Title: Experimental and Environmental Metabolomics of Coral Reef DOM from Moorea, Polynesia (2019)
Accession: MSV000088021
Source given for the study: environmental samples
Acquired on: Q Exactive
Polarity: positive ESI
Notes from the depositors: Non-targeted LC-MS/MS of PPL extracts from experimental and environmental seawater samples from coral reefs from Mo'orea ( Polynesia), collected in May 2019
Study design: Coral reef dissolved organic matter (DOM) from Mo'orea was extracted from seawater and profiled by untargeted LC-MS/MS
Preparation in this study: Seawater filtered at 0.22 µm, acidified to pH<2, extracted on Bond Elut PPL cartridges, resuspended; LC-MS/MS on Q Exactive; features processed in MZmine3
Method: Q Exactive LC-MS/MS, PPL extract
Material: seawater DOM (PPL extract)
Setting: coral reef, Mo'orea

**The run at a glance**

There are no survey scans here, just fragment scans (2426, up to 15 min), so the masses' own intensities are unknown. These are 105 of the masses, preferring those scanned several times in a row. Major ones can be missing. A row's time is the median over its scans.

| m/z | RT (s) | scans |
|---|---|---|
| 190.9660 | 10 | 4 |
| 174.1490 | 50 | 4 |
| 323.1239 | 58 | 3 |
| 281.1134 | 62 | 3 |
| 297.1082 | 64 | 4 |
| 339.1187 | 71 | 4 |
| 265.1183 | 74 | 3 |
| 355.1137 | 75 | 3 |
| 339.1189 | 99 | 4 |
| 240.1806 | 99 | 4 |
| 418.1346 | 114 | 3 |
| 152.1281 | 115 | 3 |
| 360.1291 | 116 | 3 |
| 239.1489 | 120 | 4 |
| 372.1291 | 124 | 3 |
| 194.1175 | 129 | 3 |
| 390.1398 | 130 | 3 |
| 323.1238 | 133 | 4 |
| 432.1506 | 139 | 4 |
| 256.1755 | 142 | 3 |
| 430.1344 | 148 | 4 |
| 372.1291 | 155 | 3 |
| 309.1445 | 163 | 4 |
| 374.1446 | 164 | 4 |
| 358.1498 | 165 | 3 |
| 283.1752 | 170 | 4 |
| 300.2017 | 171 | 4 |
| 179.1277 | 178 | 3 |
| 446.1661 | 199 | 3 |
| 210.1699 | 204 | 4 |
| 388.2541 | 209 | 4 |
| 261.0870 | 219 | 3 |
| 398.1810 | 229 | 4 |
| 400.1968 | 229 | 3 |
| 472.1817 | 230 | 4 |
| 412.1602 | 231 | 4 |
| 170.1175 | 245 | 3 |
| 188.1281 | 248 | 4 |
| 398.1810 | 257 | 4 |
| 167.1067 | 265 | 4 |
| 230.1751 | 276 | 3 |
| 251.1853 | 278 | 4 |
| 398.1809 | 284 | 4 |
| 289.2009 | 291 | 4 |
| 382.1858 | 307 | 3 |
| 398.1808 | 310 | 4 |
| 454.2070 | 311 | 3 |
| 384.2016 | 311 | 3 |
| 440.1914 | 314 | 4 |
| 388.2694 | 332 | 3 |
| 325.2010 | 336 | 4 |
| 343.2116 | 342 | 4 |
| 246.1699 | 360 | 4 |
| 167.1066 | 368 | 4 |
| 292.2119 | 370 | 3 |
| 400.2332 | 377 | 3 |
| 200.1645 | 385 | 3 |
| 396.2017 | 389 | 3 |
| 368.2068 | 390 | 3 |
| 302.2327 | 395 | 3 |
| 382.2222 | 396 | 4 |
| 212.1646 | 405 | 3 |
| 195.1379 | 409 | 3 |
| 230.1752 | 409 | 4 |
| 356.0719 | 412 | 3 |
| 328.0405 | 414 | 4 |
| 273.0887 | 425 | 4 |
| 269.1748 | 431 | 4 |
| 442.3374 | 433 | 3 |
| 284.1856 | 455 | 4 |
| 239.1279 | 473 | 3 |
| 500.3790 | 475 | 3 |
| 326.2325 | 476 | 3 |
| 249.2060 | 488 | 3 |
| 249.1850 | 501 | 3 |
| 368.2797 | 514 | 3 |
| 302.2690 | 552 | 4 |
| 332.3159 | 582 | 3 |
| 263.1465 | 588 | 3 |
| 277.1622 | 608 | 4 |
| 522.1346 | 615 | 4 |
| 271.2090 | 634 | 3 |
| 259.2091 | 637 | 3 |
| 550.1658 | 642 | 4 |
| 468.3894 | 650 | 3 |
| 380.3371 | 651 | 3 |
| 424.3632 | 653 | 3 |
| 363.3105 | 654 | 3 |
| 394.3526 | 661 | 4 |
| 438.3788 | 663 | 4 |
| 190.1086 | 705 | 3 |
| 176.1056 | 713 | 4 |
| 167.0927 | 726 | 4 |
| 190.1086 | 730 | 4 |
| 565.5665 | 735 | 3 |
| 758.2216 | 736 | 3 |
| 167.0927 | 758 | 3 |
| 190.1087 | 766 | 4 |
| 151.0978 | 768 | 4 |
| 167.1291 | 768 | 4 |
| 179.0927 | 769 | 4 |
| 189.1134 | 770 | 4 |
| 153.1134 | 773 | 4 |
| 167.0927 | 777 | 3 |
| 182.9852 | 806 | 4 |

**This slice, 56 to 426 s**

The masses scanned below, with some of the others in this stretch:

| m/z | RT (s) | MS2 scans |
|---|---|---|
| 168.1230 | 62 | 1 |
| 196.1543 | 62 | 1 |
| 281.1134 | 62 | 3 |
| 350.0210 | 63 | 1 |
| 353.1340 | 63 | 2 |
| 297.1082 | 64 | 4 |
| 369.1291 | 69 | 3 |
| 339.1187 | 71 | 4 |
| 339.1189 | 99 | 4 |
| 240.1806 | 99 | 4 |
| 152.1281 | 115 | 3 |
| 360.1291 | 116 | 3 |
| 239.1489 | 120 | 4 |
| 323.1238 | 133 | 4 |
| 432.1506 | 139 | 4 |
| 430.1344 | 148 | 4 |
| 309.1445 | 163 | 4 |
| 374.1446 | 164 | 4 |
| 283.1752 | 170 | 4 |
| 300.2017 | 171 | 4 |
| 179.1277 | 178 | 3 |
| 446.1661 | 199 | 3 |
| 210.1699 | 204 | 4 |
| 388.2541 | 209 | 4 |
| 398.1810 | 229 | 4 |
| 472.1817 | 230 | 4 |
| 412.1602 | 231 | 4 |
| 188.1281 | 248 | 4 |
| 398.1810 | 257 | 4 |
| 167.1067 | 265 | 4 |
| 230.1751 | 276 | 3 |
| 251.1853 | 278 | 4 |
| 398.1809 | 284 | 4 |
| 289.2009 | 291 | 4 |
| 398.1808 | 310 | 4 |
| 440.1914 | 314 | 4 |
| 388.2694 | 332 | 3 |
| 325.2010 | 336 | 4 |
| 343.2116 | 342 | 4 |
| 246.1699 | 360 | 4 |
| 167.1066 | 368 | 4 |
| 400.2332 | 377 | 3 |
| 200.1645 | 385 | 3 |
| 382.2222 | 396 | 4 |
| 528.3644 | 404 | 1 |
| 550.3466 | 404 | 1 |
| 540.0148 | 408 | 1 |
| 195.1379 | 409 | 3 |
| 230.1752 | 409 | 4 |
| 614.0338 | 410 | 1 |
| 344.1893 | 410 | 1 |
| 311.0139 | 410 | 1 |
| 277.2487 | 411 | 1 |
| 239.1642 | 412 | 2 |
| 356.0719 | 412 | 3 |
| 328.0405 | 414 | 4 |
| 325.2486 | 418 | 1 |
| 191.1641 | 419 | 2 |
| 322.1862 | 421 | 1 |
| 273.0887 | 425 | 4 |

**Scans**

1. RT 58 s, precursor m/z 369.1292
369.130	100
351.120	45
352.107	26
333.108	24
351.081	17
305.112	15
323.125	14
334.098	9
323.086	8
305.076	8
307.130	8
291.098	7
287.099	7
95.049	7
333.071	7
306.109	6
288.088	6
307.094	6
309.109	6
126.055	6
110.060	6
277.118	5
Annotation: Composition C16H21N2O8+; not identified further. This scan alone may not settle the call. Estimated probability 0.92.
Peak assignments: 95.049 = C6H7O+; 110.060 = C6H8NO+; 126.055 = C6H8NO2+; 277.118 = C14H17N2O4+ (C2H4O4 lost); 288.088 = C15H14NO5+; 291.098 = C14H15N2O5+ (C2H6O3 lost); 307.130 = C15H19N2O5+ (CH2O3 lost); 333.108 = C16H17N2O6+ (2 H2O lost); 351.120 = C16H19N2O7+ (H2O lost); 369.130 = C16H21N2O8+ precursor

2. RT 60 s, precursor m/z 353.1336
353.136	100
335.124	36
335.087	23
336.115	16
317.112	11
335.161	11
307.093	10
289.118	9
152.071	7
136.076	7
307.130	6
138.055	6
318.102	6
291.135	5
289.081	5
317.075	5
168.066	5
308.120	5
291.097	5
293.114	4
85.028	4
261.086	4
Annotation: Best ion formula, uncertain: C16H21N2O7+. Estimated probability 0.85.
Peak assignments: 85.028 = C4H5O2+; 136.076 = C8H10NO+; 138.055 = C7H8NO2+; 152.071 = C8H10NO2+; 168.066 = C8H10NO3+; 289.081 = C14H13N2O5+; 289.118 = C15H17N2O4+ (CH2O2 + H2O lost); 291.097 = C14H15N2O5+ (C2H6O2 lost); 291.135 = C15H19N2O4+ (CH2O3 lost); 293.114 = C14H17N2O5+ (C2H4O2 lost); 307.093 = C14H15N2O6+ (C2H6O lost); 317.112 = C16H17N2O5+ (2 H2O lost); 335.124 = C16H19N2O6+ (H2O lost); 353.136 = C16H21N2O7+ precursor

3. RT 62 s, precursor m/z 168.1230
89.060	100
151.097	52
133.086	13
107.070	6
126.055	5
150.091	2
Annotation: Likely Triethylene glycol, OCCOCCOCCO (C6H14O4, [M+NH4]+). Estimated probability 0.81.
Chance of each structure for C6H14O4 [M+NH4]+: Triethylene glycol, OCCOCCOCCO 81%; something else 19%
Peak assignments: 89.060 = C4H9O2+ from *CCOCCO; 107.070 = C4H11O3+ from *OCCOCCO; 133.086 = C6H13O3+ (H2O + NH3 lost); 151.097 = C6H15O4+ (NH3 lost)

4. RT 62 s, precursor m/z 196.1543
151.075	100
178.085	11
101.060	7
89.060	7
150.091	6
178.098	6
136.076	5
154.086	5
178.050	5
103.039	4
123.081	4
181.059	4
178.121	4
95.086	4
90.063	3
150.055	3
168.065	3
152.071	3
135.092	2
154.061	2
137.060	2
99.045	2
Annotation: Best ion formula, uncertain: C8H22NO4+. This scan alone may not settle the call.

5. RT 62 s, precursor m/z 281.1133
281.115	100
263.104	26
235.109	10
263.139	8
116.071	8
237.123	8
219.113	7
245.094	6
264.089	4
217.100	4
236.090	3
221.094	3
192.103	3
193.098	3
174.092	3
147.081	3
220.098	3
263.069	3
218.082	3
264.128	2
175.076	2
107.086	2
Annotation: Neutral losses: H2O to 263.104, CO2 to 237.123, CH2O2 to 235.109. By mass alone: 116.071 C5H10NO2+, 107.086 C8H11+.

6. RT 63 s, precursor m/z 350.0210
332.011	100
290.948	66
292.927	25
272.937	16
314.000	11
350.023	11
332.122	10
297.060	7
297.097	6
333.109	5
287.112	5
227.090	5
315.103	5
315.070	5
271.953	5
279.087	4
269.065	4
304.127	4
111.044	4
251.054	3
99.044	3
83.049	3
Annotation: Neutral losses: H2O to 332.011, 2 H2O to 314.000, C3H9N to 290.948.

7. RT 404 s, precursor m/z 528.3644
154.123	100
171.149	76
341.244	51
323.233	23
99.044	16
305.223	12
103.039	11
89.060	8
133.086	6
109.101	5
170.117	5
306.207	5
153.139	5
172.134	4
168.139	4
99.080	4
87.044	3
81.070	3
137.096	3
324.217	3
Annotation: Likely formula C27H49N3O7 ([M+H]+, ion C27H50N3O7+). This scan alone may not settle the call. Estimated probability 0.78.
Peak assignments: 99.044 = C5H7O2+; 103.039 = C4H7O3+; 109.101 = C8H13+; 153.139 = C9H17N2+; 154.123 = C9H16NO+; 170.117 = C9H16NO2+; 171.149 = C9H19N2O+; 305.223 = C18H29N2O2+; 306.207 = C18H28NO3+; 323.233 = C18H31N2O3+; 341.244 = C18H33N2O4+

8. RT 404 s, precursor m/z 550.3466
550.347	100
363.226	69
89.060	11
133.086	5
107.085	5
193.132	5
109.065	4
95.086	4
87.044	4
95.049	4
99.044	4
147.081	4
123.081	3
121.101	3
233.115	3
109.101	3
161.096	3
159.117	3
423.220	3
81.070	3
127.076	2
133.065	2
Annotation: Appears at about the same time as scan 7, and together they fit one molecule, C27H49N3O7, as [M+H]+ there and [M+Na]+ here. The ion is then C27H49N3NaO7+.
Peak assignments: 87.044 = C4H7O2+; 95.049 = C6H7O+; 95.086 = C7H11+; 99.044 = C5H7O2+; 107.085 = C8H11+; 109.065 = C7H9O+; 109.101 = C8H13+; 121.101 = C9H13+; 123.081 = C8H11O+; 147.081 = C10H11O+; 159.117 = C12H15+; 161.096 = C11H13O+; 193.132 = C9H18N2NaO+; 233.115 = C12H18NaO3+; 363.226 = C18H32N2NaO4+; 550.347 = C27H49N3NaO7+ precursor

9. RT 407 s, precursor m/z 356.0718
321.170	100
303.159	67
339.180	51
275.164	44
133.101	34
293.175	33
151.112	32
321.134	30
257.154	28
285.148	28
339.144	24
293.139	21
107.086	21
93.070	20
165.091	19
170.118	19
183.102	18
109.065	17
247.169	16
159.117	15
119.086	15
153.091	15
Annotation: By mass alone: 153.091 C9H13O2+, 151.112 C10H15O+, 133.101 C10H13+, 119.086 C9H11+, 109.065 C7H9O+, 107.086 C8H11+, 93.070 C7H9+.

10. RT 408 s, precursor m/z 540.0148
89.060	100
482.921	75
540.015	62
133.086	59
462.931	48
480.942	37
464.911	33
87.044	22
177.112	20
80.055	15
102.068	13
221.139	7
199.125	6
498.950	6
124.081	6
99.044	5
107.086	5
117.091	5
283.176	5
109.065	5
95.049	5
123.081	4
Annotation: Neutral losses: C3H9N to 480.942. By mass alone: 133.086 C6H13O3+, 117.091 C6H13O2+, 107.086 C8H11+, 99.044 C5H7O2+, 89.060 C4H9O2+, 87.044 C4H7O2+. Commonly read as 133.086 (polyethylene glycol unit), 89.060 (polyethylene glycol unit), though other structures fit.

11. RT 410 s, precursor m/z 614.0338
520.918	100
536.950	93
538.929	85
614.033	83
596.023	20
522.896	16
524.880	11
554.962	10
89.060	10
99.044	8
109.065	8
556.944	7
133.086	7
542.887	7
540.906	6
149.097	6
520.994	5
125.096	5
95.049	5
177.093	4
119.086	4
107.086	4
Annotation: Likely inorganic or metal-containing ion. Estimated probability 0.80.

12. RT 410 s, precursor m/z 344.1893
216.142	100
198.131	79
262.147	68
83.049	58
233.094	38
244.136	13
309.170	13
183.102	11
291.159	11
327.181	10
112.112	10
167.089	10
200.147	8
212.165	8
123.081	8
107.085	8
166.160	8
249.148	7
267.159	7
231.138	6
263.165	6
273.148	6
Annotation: Likely formula C17H29NO4S ([M+H]+, ion C17H30NO4S+). This scan alone may not settle the call. Estimated probability 0.81.
Peak assignments: 83.049 = C5H7O+; 107.085 = C8H11+; 112.112 = C7H14N+; 123.081 = C8H11O+; 166.160 = C11H20N+; 167.089 = C10H15S+; 183.102 = C10H15O3+; 198.131 = C11H20NS+; 200.147 = C11H22NS+; 212.165 = C12H22NO2+; 216.142 = C11H22NOS+; 231.138 = C15H19O2+; 244.136 = C12H22NO2S+; 249.148 = C15H21O3+; 262.147 = C12H24NO3S+ (C5H6O lost); 263.165 = C16H23O3+; 267.159 = C15H23O4+ (C2H7NS lost)

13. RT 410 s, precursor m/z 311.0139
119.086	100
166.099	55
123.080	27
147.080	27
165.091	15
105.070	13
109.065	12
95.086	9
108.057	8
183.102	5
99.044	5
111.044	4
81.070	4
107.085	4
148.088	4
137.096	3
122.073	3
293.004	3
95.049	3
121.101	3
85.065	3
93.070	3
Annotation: By mass alone: 109.065 C7H9O+, 105.070 C8H9+, 95.086 C7H11+.

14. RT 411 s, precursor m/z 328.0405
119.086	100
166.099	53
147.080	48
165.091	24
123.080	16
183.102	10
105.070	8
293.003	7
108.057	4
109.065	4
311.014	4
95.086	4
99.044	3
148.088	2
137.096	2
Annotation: By mass alone: 123.080 C8H11O+, 119.086 C9H11+, 105.070 C8H9+. Candidate ion formulas, none certain: C14H15ClNO4S+, score 0.42.

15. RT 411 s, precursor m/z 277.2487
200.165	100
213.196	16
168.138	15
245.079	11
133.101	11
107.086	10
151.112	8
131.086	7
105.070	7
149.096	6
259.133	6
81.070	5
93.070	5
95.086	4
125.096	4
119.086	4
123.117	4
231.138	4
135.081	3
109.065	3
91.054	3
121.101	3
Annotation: Candidate ion formulas, none certain: C14H33N2O3+, score 0.35.

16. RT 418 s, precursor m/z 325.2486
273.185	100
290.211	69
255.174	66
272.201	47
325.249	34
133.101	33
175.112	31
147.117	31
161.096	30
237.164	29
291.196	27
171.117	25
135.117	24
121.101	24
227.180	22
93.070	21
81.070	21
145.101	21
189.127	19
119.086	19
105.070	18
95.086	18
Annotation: Likely formula C18H32N2O3 ([M+H]+, ion C18H33N2O3+). This scan alone may not settle the call. Estimated probability 0.85.
Peak assignments: 81.070 = C6H9+; 93.070 = C7H9+; 95.086 = C7H11+; 105.070 = C8H9+; 119.086 = C9H11+; 121.101 = C9H13+; 133.101 = C10H13+; 135.117 = C10H15+; 145.101 = C11H13+; 147.117 = C11H15+; 161.096 = C11H13O+; 171.117 = C13H15+; 175.112 = C12H15O+; 227.180 = C17H23+; 272.201 = C18H26NO+ (2 H2O + NH3 lost); 290.211 = C18H28NO2+ (H2O + NH3 lost); 325.249 = C18H33N2O3+ precursor

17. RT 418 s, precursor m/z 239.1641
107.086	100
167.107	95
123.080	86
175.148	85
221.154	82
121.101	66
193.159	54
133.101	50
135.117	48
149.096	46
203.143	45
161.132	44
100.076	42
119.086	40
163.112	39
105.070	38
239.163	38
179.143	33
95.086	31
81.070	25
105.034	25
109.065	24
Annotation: Likely formula C14H22O3 ([M+H]+, ion C14H23O3+). Estimated probability 0.72.
Peak assignments: 81.070 = C6H9+; 95.086 = C7H11+; 105.034 = C7H5O+; 105.070 = C8H9+; 107.086 = C8H11+; 109.065 = C7H9O+; 119.086 = C9H11+; 121.101 = C9H13+; 123.080 = C8H11O+; 133.101 = C10H13+; 135.117 = C10H15+; 149.096 = C10H13O+ (C4H10O2 lost); 161.132 = C12H17+ (C2H6O3 lost); 163.112 = C11H15O+ (C3H8O2 lost); 167.107 = C10H15O2+ (C4H8O lost); 175.148 = C13H19+ (CH2O2 + H2O lost); 179.143 = C12H19O+ (C2H4O2 lost); 193.159 = C13H21O+ (CH2O2 lost); 203.143 = C14H19O+ (2 H2O lost); 221.154 = C14H21O2+ (H2O lost); 239.163 = C14H23O3+ precursor

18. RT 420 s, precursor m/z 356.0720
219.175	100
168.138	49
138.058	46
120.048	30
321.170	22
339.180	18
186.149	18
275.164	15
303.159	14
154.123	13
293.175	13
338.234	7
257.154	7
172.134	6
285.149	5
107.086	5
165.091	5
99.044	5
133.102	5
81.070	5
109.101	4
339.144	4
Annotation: By mass alone: 154.123 C9H16NO+, 107.086 C8H11+, 99.044 C5H7O2+.

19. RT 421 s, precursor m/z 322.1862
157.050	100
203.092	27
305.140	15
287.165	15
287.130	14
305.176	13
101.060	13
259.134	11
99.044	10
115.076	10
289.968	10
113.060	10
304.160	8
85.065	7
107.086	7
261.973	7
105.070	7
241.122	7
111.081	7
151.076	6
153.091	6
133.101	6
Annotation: Likely formula C14H24O7 ([M+NH4]+, ion C14H28NO7+). Estimated probability 0.86.
Peak assignments: 85.065 = C5H9O+; 99.044 = C5H7O2+; 101.060 = C5H9O2+; 105.070 = C8H9+; 107.086 = C8H11+; 111.081 = C7H11O+; 113.060 = C6H9O2+; 115.076 = C6H11O2+; 133.101 = C10H13+; 151.076 = C9H11O2+; 153.091 = C9H13O2+; 157.050 = C7H9O4+; 203.092 = C9H15O5+

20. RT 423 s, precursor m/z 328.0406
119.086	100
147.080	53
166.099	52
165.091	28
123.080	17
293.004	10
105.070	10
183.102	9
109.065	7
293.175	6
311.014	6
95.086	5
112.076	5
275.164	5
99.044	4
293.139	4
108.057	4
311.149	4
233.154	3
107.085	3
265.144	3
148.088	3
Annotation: Neutral losses: H2O + NH3 to 293.004. By mass alone: 123.080 C8H11O+, 119.086 C9H11+, 112.076 C6H10NO+, 109.065 C7H9O+, 105.070 C8H9+, 95.086 C7H11+. Candidate ion formulas, none certain: C14H15ClNO4S+, score 0.38.

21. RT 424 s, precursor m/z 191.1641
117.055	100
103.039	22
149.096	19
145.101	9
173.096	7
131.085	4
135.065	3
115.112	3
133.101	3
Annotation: Best ion formula, uncertain: C10H23O3+. This ion alone may not settle the call. Some main peaks are unassigned, so the spectrum may be mixed.

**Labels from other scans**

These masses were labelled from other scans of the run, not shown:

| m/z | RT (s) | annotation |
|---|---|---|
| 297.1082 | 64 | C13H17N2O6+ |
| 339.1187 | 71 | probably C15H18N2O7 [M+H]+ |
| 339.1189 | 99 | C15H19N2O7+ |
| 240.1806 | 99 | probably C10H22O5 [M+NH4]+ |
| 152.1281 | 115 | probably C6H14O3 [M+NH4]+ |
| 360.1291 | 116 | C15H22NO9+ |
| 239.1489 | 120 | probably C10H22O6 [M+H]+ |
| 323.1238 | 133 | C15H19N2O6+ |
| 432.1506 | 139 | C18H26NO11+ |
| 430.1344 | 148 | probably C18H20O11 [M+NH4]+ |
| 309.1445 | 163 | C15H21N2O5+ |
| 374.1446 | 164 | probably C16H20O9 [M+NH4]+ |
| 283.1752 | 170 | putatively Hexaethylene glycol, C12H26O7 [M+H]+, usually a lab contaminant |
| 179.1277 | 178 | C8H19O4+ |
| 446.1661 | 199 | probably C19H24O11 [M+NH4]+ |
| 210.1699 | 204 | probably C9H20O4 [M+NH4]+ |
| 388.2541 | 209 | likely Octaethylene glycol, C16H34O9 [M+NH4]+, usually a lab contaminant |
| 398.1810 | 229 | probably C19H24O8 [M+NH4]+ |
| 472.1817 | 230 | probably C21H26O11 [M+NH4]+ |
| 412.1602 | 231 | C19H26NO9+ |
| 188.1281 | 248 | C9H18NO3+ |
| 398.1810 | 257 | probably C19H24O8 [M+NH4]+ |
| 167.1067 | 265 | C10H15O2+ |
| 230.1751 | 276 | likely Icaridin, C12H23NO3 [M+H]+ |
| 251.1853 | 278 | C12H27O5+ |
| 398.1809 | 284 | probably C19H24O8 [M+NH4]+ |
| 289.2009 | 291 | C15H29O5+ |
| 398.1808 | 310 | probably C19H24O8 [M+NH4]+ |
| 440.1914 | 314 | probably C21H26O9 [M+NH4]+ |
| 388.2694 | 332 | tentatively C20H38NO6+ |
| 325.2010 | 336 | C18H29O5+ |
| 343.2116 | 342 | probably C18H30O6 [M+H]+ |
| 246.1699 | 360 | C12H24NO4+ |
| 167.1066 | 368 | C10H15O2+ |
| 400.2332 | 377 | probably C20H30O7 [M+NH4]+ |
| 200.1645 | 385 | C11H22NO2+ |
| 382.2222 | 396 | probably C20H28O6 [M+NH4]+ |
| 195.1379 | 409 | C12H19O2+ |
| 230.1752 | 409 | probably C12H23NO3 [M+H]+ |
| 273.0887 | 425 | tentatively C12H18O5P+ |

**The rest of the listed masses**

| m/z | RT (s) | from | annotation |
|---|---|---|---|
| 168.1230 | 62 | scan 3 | likely Triethylene glycol, C6H14O4 [M+NH4]+, usually a lab contaminant |
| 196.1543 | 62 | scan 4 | tentatively C8H22NO4+ |
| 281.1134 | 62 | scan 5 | no label |
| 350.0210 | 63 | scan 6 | no label |
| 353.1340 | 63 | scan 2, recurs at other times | tentatively C16H21N2O7+ (perhaps background, or a peak's tail) |
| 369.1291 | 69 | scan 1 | probably C16H21N2O8+ |
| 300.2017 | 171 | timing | probably [M+NH4]+ of the molecule that gives 283.1752 (putatively Hexaethylene glycol), usually a lab contaminant |
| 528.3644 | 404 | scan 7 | probably C27H49N3O7 [M+H]+ |
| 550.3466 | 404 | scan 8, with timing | probably [M+Na]+ of the molecule that gives 528.3644 (C27H49N3O7) |
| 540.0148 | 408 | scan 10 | no label |
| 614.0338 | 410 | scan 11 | probably an inorganic or metal-containing ion |
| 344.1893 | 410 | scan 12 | probably C17H29NO4S [M+H]+ |
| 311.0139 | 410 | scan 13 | no label |
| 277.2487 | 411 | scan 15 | no label |
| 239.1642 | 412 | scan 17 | probably C14H22O3 [M+H]+ |
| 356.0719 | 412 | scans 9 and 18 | no label |
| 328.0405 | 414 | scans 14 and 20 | no label |
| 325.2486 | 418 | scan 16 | probably C18H32N2O3 [M+H]+ |
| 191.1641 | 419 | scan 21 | tentatively C10H23O3+ (the spectrum may be mixed) |
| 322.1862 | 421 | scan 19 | probably C14H24O7 [M+NH4]+ |

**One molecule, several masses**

- At 170 s, 2 masses probably come from one molecule, putatively Hexaethylene glycol (C12H26O7), usually a lab contaminant: 283.1752 [M+H]+ and 300.2017 [M+NH4]+.
- At 404 s, 2 masses probably come from one molecule, C27H49N3O7: 528.3644 [M+H]+ and 550.3466 [M+Na]+.